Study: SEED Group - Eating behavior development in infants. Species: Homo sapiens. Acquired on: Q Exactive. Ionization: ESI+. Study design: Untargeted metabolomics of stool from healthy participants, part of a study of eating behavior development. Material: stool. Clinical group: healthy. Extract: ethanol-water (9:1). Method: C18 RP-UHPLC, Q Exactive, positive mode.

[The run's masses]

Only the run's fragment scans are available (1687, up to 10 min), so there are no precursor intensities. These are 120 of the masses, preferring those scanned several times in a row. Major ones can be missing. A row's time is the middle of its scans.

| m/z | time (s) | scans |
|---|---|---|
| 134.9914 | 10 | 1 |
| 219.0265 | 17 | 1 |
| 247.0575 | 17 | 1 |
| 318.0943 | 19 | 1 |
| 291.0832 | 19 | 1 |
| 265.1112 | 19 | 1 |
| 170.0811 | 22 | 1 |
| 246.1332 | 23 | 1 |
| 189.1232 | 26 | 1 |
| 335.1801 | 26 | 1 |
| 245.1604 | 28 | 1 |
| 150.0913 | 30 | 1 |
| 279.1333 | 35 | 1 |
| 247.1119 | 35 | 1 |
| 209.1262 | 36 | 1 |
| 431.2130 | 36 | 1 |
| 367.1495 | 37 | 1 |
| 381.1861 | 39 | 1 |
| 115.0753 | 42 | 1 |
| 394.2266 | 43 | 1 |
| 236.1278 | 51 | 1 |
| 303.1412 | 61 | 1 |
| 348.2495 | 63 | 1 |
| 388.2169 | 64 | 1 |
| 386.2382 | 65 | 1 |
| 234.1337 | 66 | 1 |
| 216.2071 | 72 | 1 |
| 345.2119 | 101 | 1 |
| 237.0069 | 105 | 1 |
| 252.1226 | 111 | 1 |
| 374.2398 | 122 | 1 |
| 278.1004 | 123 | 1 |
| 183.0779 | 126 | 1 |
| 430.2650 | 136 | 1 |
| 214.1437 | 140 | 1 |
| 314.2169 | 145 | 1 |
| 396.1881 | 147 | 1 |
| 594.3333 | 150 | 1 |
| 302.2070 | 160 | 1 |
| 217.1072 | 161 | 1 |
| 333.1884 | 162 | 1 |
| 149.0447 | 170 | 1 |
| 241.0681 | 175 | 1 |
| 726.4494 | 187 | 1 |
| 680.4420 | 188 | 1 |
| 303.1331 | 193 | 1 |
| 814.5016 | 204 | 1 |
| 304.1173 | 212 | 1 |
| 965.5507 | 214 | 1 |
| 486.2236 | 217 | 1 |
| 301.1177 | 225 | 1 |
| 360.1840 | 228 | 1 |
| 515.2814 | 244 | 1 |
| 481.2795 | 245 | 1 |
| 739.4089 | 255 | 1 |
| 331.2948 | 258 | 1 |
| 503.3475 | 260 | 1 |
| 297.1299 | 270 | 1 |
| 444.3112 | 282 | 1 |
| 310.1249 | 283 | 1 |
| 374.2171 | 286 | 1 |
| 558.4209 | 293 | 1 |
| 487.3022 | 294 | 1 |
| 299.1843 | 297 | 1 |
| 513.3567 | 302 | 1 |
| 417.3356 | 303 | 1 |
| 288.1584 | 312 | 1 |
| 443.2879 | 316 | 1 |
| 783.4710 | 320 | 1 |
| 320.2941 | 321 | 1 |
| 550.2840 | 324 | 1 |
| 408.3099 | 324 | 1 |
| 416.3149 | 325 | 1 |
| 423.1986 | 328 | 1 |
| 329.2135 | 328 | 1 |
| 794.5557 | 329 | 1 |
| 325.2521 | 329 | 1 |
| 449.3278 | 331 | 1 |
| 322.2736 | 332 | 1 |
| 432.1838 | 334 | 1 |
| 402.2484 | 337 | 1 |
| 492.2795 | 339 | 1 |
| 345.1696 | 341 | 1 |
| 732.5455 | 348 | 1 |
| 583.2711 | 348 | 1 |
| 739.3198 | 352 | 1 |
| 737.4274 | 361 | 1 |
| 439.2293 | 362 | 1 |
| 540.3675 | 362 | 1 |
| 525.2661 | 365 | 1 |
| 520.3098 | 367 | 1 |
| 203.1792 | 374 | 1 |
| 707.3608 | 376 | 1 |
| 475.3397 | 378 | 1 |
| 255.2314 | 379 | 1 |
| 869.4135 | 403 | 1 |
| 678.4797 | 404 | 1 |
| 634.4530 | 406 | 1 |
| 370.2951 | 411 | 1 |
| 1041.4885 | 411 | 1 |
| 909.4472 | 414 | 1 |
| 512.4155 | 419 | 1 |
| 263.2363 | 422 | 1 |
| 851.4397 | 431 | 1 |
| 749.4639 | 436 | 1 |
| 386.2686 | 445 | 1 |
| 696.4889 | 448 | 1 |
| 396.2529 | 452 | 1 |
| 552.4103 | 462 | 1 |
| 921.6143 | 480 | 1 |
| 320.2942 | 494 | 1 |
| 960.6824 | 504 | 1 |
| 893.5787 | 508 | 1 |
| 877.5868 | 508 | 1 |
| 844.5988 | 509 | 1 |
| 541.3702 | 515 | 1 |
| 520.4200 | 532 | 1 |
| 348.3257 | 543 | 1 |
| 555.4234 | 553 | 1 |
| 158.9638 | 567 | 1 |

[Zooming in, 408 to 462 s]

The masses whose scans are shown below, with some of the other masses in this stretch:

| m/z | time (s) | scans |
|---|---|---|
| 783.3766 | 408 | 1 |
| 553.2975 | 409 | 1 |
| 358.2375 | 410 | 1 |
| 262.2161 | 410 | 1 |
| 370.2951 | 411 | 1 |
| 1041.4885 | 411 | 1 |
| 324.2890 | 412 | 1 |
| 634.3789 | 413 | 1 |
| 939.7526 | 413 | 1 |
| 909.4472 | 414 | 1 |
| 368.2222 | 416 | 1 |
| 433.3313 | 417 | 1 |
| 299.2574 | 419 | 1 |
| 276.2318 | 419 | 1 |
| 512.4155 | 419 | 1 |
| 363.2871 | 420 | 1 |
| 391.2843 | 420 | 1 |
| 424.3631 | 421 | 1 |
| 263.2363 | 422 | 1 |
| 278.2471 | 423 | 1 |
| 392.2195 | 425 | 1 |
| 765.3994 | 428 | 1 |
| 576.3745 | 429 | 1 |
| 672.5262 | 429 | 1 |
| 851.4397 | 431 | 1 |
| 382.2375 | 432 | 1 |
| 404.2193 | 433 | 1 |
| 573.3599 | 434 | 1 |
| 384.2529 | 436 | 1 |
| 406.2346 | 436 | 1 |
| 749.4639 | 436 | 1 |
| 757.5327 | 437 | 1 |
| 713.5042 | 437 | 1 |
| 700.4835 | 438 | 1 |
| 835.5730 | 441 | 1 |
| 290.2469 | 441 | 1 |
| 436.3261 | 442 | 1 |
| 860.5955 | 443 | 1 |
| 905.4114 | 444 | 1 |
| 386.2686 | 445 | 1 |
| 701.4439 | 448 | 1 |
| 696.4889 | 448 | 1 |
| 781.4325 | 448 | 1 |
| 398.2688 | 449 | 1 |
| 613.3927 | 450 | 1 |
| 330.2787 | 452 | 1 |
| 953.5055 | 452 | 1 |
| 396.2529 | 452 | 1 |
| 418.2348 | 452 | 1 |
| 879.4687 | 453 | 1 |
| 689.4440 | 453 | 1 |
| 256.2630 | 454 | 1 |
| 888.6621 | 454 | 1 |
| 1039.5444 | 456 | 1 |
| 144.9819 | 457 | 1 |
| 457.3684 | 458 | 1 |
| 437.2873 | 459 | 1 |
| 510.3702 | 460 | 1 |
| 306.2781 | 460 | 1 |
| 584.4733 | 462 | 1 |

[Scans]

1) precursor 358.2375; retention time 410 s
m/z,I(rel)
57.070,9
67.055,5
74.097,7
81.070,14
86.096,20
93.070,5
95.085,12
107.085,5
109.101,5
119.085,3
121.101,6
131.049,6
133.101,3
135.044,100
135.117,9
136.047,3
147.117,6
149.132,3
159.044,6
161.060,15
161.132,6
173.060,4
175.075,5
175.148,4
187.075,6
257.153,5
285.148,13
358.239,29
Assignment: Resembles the [M+H]+ spectrum of guineensine (CC(C)CNC(=O)C=CC=CCCCCCCC=Cc1ccc2c(c1)OCO2, m/z 384.2533); the precursor differs by -C2H2. 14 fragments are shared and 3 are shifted. So [M+H]+ of C22H31NO3. The formula is firmer than the structure.
Peaks:
358.239 = C22H32NO3+ (precursor)
285.148 = C18H21O3+ (C4H11N lost)
257.153 = C17H21O2+
187.075 = C12H11O2+
175.075 = C11H11O2+
173.060 = C11H9O2+
161.060 = C10H9O2+
159.044 = C10H7O2+
135.044 = C8H7O2+
131.049 = C9H7O+
109.101 = C8H13+
95.085 = C7H11+
86.096 = C5H12N+
81.070 = C6H9+
74.097 = C4H12N+
67.055 = C5H7+
57.070 = C4H9+

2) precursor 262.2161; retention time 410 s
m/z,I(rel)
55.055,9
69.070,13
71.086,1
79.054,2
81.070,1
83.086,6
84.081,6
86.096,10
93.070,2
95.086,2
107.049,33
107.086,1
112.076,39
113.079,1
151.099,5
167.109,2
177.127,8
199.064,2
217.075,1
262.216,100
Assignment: A weak lead: FA 12:3 amide of piperidine, C17H27NO, [M+H]+. Estimated probability 0.66.
Peaks:
262.216 = C17H28NO+ (precursor)
177.127 = C12H17O+ (C5H11N lost)
151.099 = C9H13NO+•
112.076 = C6H10NO+
107.049 = C7H7O+
95.086 = C7H11+
93.070 = C7H9+
86.096 = C5H12N+
84.081 = C5H10N+
83.086 = C6H11+
79.054 = C6H7+
69.070 = C5H9+
55.055 = C4H7+

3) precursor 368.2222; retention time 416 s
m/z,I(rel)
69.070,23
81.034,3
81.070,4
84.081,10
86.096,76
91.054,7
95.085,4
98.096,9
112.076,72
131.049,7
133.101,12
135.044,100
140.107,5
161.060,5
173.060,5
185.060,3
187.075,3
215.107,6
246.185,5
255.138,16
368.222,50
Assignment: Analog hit: Pipernonaline | O=C(C=CCCCCC=Cc1ccc2c(c1)OCO2)N1CCCCC1 | [M+H]+ | delta +26.0157 | +C2H2. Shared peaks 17, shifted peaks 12. So [M+H]+ of C23H29NO3. Most simply C2H2 more (two carbons and a double bond), position undetermined. The link is tentative.
Peaks:
368.222 = C23H30NO3+ (precursor)
255.138 = C17H19O2+
246.185 = C16H24NO+
215.107 = C14H15O2+
187.075 = C12H11O2+
185.060 = C12H9O2+
173.060 = C11H9O2+
161.060 = C10H9O2+
135.044 = C8H7O2+
133.101 = C10H13+
131.049 = C9H7O+
112.076 = C6H10NO+
98.096 = C6H12N+
95.085 = C7H11+
91.054 = C7H7+
86.096 = C5H12N+
84.081 = C5H10N+
81.070 = C6H9+
81.034 = C5H5O+
69.070 = C5H9+

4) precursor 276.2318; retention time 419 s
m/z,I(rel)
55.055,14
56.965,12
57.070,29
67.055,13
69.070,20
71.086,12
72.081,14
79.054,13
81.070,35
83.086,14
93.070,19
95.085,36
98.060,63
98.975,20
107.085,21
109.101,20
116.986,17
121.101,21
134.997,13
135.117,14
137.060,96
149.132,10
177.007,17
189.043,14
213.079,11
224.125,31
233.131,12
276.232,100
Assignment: Small ions: 149.132 C11H17+, 135.117 C10H15+, 121.101 C9H13+, 109.101 C8H13+, 107.085 C8H11+, 98.060 C5H8NO+, 95.085 C7H11+, 93.070 C7H9+, 83.086 C6H11+, 81.070 C6H9+, 79.054 C6H7+, 72.081 C4H10N+, 71.086 C5H11+, 69.070 C5H9+, 67.055 C5H7+, 57.070 C4H9+, 55.055 C4H7+.

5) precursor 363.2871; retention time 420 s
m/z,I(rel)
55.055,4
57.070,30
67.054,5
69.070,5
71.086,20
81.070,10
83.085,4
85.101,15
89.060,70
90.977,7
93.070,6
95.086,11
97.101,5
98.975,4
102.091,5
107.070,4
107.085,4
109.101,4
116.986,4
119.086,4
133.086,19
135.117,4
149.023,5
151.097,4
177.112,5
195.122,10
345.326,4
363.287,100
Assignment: Likely formula C21H40O3 ([M+Na]+, ion C21H40NaO3+). Estimated probability 0.74.
Peaks:
363.287 = C21H40NaO3+ (precursor)
135.117 = C10H15+
119.086 = C9H11+
109.101 = C8H13+
107.085 = C8H11+
107.070 = C4H11O3+
97.101 = C7H13+
95.086 = C7H11+
93.070 = C7H9+
85.101 = C6H13+
83.085 = C6H11+
81.070 = C6H9+
71.086 = C5H11+
69.070 = C5H9+
67.054 = C5H7+
57.070 = C4H9+
55.055 = C4H7+

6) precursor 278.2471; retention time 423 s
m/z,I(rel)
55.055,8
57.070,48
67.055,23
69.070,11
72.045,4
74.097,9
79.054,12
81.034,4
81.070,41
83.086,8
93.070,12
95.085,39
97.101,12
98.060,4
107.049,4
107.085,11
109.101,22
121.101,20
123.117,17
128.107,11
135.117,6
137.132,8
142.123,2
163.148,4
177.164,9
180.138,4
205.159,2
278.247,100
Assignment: A weak lead: FA 18:3 amide, C18H31NO, [M+H]+. Estimated probability 0.63.
Peaks:
278.247 = C18H32NO+ (precursor)
205.159 = C14H21O+ (C4H11N lost)
180.138 = C11H18NO+ (C7H14 lost)
177.164 = C13H21+
163.148 = C12H19+
142.123 = C8H16NO+
137.132 = C10H17+
135.117 = C10H15+
128.107 = C7H14NO+
123.117 = C9H15+
121.101 = C9H13+
109.101 = C8H13+
107.085 = C8H11+
107.049 = C7H7O+
98.060 = C5H8NO+
97.101 = C7H13+
95.085 = C7H11+
93.070 = C7H9+
83.086 = C6H11+
81.070 = C6H9+
81.034 = C5H5O+
79.054 = C6H7+
74.097 = C4H12N+
72.045 = C3H6NO+
69.070 = C5H9+
67.055 = C5H7+
57.070 = C4H9+
55.055 = C4H7+

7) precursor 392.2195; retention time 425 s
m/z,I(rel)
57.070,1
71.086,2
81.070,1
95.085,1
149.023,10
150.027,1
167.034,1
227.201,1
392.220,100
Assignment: Likely formula C23H31NO3 ([M+Na]+, ion C23H31NNaO3+). Estimated probability 0.74.
Possible structures for C23H31NO3 [M+Na]+ (probability):
O=C(C=CC=CCCCCCCc1ccc2c(c1)OCO2)N1CCCCC1: 0.24
something else: 0.76
Peaks:
392.220 = C23H31NNaO3+ (precursor)
227.201 = C14H27O2+
149.023 = C8H5O3+
95.085 = C7H11+
81.070 = C6H9+
71.086 = C5H11+
57.070 = C4H9+

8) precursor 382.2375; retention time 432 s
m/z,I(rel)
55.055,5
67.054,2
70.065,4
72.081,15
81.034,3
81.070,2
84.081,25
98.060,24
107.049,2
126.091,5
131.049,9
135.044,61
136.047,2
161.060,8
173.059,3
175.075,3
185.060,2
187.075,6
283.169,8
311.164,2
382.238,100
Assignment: [M+H]+ of C24H31NO3; a weak lead is O=C(C=CC=CCCCCCCC=Cc1ccc2c(c1)OCO2)N1CCCC1 or something close to it. Estimated probability 0.52.
Possible structures for C24H31NO3 [M+H]+ (probability):
O=C(C=CC=CCCCCCCC=Cc1ccc2c(c1)OCO2)N1CCCC1: 0.19
CC(C)CNC(=O)C=CC=CC=CCCCCC=Cc1ccc2c(c1)OCO2 (in silico): 0.04
something else: 0.77
Peaks:
382.238 = C24H32NO3+ (precursor)
283.169 = C19H23O2+ (C5H9NO lost)
187.075 = C12H11O2+
175.075 = C11H11O2+
173.059 = C11H9O2+
161.060 = C10H9O2+
135.044 = C8H7O2+
131.049 = C9H7O+
126.091 = C7H12NO+
98.060 = C5H8NO+
84.081 = C5H10N+
81.034 = C5H5O+
72.081 = C4H10N+
70.065 = C4H8N+
55.055 = C4H7+

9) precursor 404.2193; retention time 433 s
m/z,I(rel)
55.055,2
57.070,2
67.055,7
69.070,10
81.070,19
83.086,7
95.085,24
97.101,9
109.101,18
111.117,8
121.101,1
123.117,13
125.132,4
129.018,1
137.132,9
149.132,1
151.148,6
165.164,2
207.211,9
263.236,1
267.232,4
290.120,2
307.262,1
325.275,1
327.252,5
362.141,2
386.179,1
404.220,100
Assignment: Elutes with scan 8, and the two masses fit one molecule, C24H31NO3, as [M+H]+ there and [M+Na]+ here. [M+Na]+ of C24H31NO3; a weak lead is O=C(C=CC=CCCCCCCC=Cc1ccc2c(c1)OCO2)N1CCCC1 or something close to it. This ion alone may not settle the call. Estimated probability 0.51.
Peaks:
404.220 = C24H31NNaO3+ (precursor)
207.211 = C15H27+
165.164 = C12H21+
151.148 = C11H19+
137.132 = C10H17+
125.132 = C9H17+
123.117 = C9H15+
121.101 = C9H13+
111.117 = C8H15+
109.101 = C8H13+
97.101 = C7H13+
95.085 = C7H11+
83.086 = C6H11+
81.070 = C6H9+
69.070 = C5H9+
67.055 = C5H7+
57.070 = C4H9+
55.055 = C4H7+

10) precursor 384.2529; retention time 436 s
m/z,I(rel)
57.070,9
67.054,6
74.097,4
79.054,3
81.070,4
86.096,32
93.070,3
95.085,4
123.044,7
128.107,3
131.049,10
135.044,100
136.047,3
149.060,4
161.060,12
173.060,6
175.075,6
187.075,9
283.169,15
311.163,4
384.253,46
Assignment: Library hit: guineensine; C24H33NO3; [M+H]+; CC(C)CNC(=O)C=CC=CCCCCCCC=Cc1ccc2c(c1)OCO2. Chain isomers are possible.
Peaks:
384.253 = C24H34NO3+ (precursor)
311.163 = C20H23O3+ (C4H11N lost)
283.169 = C19H23O2+
187.075 = C12H11O2+
175.075 = C11H11O2+
173.060 = C11H9O2+
161.060 = C10H9O2+
149.060 = C9H9O2+
135.044 = C8H7O2+
131.049 = C9H7O+
128.107 = C7H14NO+
123.044 = C7H7O2+
95.085 = C7H11+
86.096 = C5H12N+
81.070 = C6H9+
74.097 = C4H12N+
67.054 = C5H7+
57.070 = C4H9+

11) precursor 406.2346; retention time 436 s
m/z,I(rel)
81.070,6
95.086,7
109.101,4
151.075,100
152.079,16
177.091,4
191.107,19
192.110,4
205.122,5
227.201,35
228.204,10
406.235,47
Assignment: Elutes with scan 10, and the two masses fit one molecule, C24H33NO3, as [M+H]+ there and [M+Na]+ here. [M+Na]+ of C24H33NO3; a weak lead is guineensine, CC(C)CNC(=O)C=CC=CCCCCCCC=Cc1ccc2c(c1)OCO2 or something close to it. This ion alone may not settle the call. Estimated probability 0.64.
Peaks:
406.235 = C24H33NNaO3+ (precursor)
227.201 = C14H27O2+
205.122 = C13H17O2+
191.107 = C12H15O2+
151.075 = C9H11O2+
109.101 = C8H13+
95.086 = C7H11+
81.070 = C6H9+

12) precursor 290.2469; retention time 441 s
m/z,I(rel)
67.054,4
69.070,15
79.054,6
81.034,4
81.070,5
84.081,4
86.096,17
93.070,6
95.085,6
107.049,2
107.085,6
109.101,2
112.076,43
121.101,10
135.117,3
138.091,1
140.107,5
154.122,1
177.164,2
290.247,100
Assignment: A weak lead: FA 14:3 amide of piperidine, C19H31NO, [M+H]+. Estimated probability 0.58.
Peaks:
290.247 = C19H32NO+ (precursor)
177.164 = C13H21+
140.107 = C8H14NO+
135.117 = C10H15+
121.101 = C9H13+
112.076 = C6H10NO+
109.101 = C8H13+
107.085 = C8H11+
107.049 = C7H7O+
95.085 = C7H11+
93.070 = C7H9+
86.096 = C5H12N+
84.081 = C5H10N+
81.070 = C6H9+
81.034 = C5H5O+
79.054 = C6H7+
69.070 = C5H9+
67.054 = C5H7+

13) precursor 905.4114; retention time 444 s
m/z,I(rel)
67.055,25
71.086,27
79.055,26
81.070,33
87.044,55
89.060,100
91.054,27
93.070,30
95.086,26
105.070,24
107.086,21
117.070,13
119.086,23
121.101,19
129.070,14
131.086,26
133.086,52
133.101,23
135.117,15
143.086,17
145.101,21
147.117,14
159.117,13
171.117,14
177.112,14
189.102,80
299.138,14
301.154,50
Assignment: Small ions: 171.117 C13H15+, 159.117 C12H15+, 147.117 C11H15+, 145.101 C11H13+, 143.086 C11H11+, 135.117 C10H15+, 133.101 C10H13+, 133.086 C6H13O3+, 131.086 C10H11+, 129.070 C10H9+, 121.101 C9H13+, 119.086 C9H11+, 117.070 C9H9+, 107.086 C8H11+, 105.070 C8H9+, 95.086 C7H11+, 93.070 C7H9+, 91.054 C7H7+, 89.060 C4H9O2+, 87.044 C4H7O2+, 81.070 C6H9+, 79.055 C6H7+, 71.086 C5H11+, 67.055 C5H7+.

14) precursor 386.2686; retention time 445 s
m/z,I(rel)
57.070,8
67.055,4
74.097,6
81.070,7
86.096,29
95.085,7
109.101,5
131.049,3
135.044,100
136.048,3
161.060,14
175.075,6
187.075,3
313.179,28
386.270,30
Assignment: [M+H]+ of C24H35NO3; a weak lead is CC(C)CNC(=O)C=CCCCCCCCCC=Cc1ccc2c(c1)OCO2 or something close to it. Estimated probability 0.54.
Peaks:
386.270 = C24H36NO3+ (precursor)
313.179 = C20H25O3+ (C4H11N lost)
175.075 = C11H11O2+
161.060 = C10H9O2+
135.044 = C8H7O2+
109.101 = C8H13+
95.085 = C7H11+
86.096 = C5H12N+
81.070 = C6H9+
74.097 = C4H12N+
57.070 = C4H9+

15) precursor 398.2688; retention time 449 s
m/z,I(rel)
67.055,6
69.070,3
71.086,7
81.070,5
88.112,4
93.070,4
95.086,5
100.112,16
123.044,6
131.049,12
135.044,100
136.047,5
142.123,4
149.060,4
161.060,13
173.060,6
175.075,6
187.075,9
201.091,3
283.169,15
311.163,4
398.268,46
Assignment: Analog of guineensine (CC(C)CNC(=O)C=CC=CCCCCCCC=Cc1ccc2c(c1)OCO2); mass difference +14.0157, +CH2. 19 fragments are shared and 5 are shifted. Likely C25H35NO3, observed as [M+H]+. Suggests one more CH2 (methylated form or homolog). The scaffold is a hypothesis.
Peaks:
398.268 = C25H36NO3+ (precursor)
311.163 = C20H23O3+ (C5H13N lost)
283.169 = C19H23O2+
201.091 = C13H13O2+
187.075 = C12H11O2+
175.075 = C11H11O2+
173.060 = C11H9O2+
161.060 = C10H9O2+
149.060 = C9H9O2+
142.123 = C8H16NO+
135.044 = C8H7O2+
131.049 = C9H7O+
123.044 = C7H7O2+
100.112 = C6H14N+
95.086 = C7H11+
88.112 = C5H14N+
81.070 = C6H9+
71.086 = C5H11+
67.055 = C5H7+

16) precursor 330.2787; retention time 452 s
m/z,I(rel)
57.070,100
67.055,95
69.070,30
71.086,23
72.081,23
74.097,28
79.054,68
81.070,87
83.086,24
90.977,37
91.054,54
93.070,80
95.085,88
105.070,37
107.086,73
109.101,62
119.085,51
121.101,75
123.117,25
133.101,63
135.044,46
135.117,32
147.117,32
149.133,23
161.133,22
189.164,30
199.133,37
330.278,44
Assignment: Composition C22H36NO+; not identified further. Estimated probability 0.99.
Peaks:
330.278 = C22H36NO+ (precursor)
189.164 = C14H21+
161.133 = C12H17+
149.133 = C11H17+
147.117 = C11H15+
135.117 = C10H15+
133.101 = C10H13+
123.117 = C9H15+
121.101 = C9H13+
119.085 = C9H11+
109.101 = C8H13+
107.086 = C8H11+
105.070 = C8H9+
95.085 = C7H11+
93.070 = C7H9+
91.054 = C7H7+
83.086 = C6H11+
81.070 = C6H9+
79.054 = C6H7+
74.097 = C4H12N+
72.081 = C4H10N+
71.086 = C5H11+
69.070 = C5H9+
67.055 = C5H7+
57.070 = C4H9+

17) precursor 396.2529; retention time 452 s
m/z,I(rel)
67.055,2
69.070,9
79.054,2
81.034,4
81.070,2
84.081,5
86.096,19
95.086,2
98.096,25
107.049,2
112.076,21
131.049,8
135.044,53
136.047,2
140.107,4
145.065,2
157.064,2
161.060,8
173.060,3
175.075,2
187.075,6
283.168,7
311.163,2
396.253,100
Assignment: Level 2: Piperchabamide c | C25H33NO3 | [M+H]+ | O=C(C=CC=CCCCCCCC=Cc1ccc2c(c1)OCO2)N1CCCCC1 Chain, branch and double-bond positions are not determined.
Peaks:
396.253 = C25H34NO3+ (precursor)
187.075 = C12H11O2+
175.075 = C11H11O2+
173.060 = C11H9O2+
161.060 = C10H9O2+
157.064 = C11H9O+
145.065 = C10H9O+
140.107 = C8H14NO+
135.044 = C8H7O2+
131.049 = C9H7O+
112.076 = C6H10NO+
107.049 = C7H7O+
98.096 = C6H12N+
95.086 = C7H11+
86.096 = C5H12N+
84.081 = C5H10N+
81.070 = C6H9+
81.034 = C5H5O+
79.054 = C6H7+
69.070 = C5H9+
67.055 = C5H7+

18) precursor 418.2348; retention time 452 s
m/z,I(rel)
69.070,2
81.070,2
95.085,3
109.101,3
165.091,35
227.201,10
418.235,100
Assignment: Elutes with scan 17, and together they fit one molecule, C25H33NO3, as [M+H]+ there and [M+Na]+ here. [M+Na]+ of C25H33NO3; a weak lead is Piperchabamide c, O=C(C=CC=CCCCCCCC=Cc1ccc2c(c1)OCO2)N1CCCCC1 or something close to it. Estimated probability 0.54. Class: Benzodioxoles. This ion alone may not settle the call.
Peaks:
418.235 = C25H33NNaO3+ (precursor)
227.201 = C14H27O2+
165.091 = C10H13O2+
109.101 = C8H13+
95.085 = C7H11+
81.070 = C6H9+
69.070 = C5H9+

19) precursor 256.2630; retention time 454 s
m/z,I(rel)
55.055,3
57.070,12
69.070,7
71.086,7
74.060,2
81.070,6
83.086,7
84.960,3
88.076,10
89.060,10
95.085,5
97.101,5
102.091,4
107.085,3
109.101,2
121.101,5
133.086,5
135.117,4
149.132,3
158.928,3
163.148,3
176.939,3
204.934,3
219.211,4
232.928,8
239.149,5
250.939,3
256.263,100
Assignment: Composition C16H34NO+; not identified further. Estimated probability 0.99.
Peaks:
256.263 = C16H34NO+ (precursor)
135.117 = C10H15+
121.101 = C9H13+
109.101 = C8H13+
107.085 = C8H11+
102.091 = C5H12NO+
97.101 = C7H13+
95.085 = C7H11+
88.076 = C4H10NO+
83.086 = C6H11+
81.070 = C6H9+
74.060 = C3H8NO+
71.086 = C5H11+
69.070 = C5H9+
57.070 = C4H9+
55.055 = C4H7+

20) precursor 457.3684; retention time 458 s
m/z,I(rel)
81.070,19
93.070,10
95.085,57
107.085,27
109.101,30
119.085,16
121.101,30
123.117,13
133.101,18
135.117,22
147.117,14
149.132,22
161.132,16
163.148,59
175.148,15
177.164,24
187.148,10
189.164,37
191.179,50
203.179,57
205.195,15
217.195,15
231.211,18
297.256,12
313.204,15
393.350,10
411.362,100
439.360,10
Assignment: Likely formula C30H48O3 ([M+H]+, ion C30H49O3+). Estimated probability 0.97. Class: Prenol lipids.
Peaks:
411.362 = C29H47O+ (CH2O2 lost)
393.350 = C29H45+ (CH2O2 + H2O lost)
297.256 = C22H33+
231.211 = C17H27+
217.195 = C16H25+
205.195 = C15H25+
203.179 = C15H23+
191.179 = C14H23+
189.164 = C14H21+
187.148 = C14H19+
177.164 = C13H21+
175.148 = C13H19+
163.148 = C12H19+
161.132 = C12H17+
149.132 = C11H17+
147.117 = C11H15+
135.117 = C10H15+
133.101 = C10H13+
123.117 = C9H15+
121.101 = C9H13+
119.085 = C9H11+
109.101 = C8H13+
107.085 = C8H11+
95.085 = C7H11+
93.070 = C7H9+
81.070 = C6H9+

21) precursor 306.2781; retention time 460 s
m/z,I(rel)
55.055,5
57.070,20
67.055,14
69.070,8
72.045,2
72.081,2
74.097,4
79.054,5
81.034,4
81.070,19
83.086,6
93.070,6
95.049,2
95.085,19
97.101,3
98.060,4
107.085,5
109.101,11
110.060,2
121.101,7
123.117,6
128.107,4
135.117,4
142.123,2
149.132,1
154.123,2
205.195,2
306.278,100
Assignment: A weak lead: FA 16:3 amide of isobutylamine, C20H35NO, [M+H]+. Estimated probability 0.54.
Peaks:
306.278 = C20H36NO+ (precursor)
205.195 = C15H25+
154.123 = C9H16NO+
149.132 = C11H17+
142.123 = C8H16NO+
135.117 = C10H15+
128.107 = C7H14NO+
123.117 = C9H15+
121.101 = C9H13+
110.060 = C6H8NO+
109.101 = C8H13+
107.085 = C8H11+
98.060 = C5H8NO+
97.101 = C7H13+
95.085 = C7H11+
95.049 = C6H7O+
93.070 = C7H9+
83.086 = C6H11+
81.070 = C6H9+
81.034 = C5H5O+
79.054 = C6H7+
74.097 = C4H12N+
72.081 = C4H10N+
72.045 = C3H6NO+
69.070 = C5H9+
67.055 = C5H7+
57.070 = C4H9+
55.055 = C4H7+

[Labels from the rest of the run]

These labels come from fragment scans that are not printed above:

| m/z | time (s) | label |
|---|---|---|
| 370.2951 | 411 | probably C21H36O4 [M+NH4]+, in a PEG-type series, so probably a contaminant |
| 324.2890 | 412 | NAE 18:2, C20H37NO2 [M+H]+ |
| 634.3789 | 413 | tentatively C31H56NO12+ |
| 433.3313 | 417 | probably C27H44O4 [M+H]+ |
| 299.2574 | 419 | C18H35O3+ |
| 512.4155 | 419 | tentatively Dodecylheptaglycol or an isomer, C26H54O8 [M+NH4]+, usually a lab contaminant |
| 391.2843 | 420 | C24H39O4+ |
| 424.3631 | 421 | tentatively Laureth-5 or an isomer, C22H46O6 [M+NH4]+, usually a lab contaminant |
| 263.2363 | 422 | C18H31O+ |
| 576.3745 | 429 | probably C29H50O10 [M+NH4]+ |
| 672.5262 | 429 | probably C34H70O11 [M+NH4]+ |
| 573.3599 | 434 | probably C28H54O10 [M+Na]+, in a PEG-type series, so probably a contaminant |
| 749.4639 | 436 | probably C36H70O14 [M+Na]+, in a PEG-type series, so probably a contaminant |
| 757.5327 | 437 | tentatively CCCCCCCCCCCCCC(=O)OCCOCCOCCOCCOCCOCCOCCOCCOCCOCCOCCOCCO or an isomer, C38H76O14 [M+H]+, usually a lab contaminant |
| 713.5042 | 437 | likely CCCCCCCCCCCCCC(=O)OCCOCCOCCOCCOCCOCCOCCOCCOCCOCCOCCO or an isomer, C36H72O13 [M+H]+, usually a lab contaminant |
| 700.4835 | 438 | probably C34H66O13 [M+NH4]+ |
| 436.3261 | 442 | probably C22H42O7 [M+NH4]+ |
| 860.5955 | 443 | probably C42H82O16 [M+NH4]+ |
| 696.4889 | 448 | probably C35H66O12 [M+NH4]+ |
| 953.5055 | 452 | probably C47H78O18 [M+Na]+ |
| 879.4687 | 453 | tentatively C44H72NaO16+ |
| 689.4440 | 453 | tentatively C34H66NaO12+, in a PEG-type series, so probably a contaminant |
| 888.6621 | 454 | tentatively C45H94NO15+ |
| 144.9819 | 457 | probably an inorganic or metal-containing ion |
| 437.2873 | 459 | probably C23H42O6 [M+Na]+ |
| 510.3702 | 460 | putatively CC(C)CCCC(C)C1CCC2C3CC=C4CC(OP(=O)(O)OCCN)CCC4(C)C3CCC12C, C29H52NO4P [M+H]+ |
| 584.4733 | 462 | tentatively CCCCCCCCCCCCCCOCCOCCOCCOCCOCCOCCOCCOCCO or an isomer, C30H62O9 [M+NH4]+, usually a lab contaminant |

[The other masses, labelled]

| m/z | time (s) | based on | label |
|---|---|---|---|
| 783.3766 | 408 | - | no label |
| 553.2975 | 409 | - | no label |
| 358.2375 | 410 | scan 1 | probably C22H31NO3 [M+H]+ |
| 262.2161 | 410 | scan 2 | tentatively FA 12:3 amide of piperidine, C17H27NO [M+H]+ |
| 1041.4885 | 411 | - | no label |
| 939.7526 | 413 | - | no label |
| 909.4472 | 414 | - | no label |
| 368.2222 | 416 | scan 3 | probably C23H29NO3 [M+H]+ |
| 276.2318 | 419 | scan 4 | no label |
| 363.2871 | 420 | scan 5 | probably C21H40O3 [M+Na]+ |
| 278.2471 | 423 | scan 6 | tentatively FA 18:3 amide, C18H31NO [M+H]+ |
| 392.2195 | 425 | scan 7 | probably C23H31NO3 [M+Na]+ |
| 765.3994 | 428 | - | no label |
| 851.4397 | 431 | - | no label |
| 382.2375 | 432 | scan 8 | tentatively O=C(C=CC=CCCCCCCC=Cc1ccc2c(c1)OCO2)N1CCCC1 or an isomer, C24H31NO3 [M+H]+ |
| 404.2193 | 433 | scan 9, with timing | probably [M+Na]+ of the molecule that gives 382.2375 (tentatively O=C(C=CC=CCCCCCCC=Cc1ccc2c(c1)OCO2)N1CCCC1 or an isomer) |
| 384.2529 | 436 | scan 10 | putatively guineensine or an isomer, C24H33NO3 [M+H]+ |
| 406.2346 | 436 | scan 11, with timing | probably [M+Na]+ of the molecule that gives 384.2529 (putatively guineensine or an isomer) |
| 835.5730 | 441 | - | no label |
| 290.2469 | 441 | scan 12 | tentatively FA 14:3 amide of piperidine, C19H31NO [M+H]+ |
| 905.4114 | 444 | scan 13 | no label |
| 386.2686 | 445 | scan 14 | tentatively CC(C)CNC(=O)C=CCCCCCCCCC=Cc1ccc2c(c1)OCO2 or an isomer, C24H35NO3 [M+H]+ |
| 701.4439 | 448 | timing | probably [M+Na]+ of the molecule that gives 696.4889 (C35H66O12) |
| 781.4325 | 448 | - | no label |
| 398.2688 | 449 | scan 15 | probably C25H35NO3 [M+H]+ |
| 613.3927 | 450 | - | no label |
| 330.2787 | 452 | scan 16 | C22H36NO+ |
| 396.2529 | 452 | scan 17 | putatively Piperchabamide c or an isomer, C25H33NO3 [M+H]+ |
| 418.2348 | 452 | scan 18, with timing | probably [M+Na]+ of the molecule that gives 396.2529 (putatively Piperchabamide c or an isomer) |
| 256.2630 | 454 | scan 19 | C16H34NO+ |
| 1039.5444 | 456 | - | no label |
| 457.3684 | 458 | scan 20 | probably C30H48O3 [M+H]+ |
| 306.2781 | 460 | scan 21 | tentatively FA 16:3 amide of isobutylamine, C20H35NO [M+H]+ |

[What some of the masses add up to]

- At 432 s, 2 masses probably come from one molecule, tentatively O=C(C=CC=CCCCCCCC=Cc1ccc2c(c1)OCO2)N1CCCC1 or an isomer (C24H31NO3): 382.2375 [M+H]+ and 404.2193 [M+Na]+.
- At 436 s, 2 masses probably come from one molecule, putatively guineensine or an isomer (C24H33NO3): 384.2529 [M+H]+ and 406.2346 [M+Na]+.
- At 448 s, 2 masses probably come from one molecule, C35H66O12: 696.4889 [M+NH4]+ and 701.4439 [M+Na]+.
- At 452 s, 2 masses probably come from one molecule, putatively Piperchabamide c or an isomer (C25H33NO3): 396.2529 [M+H]+ and 418.2348 [M+Na]+.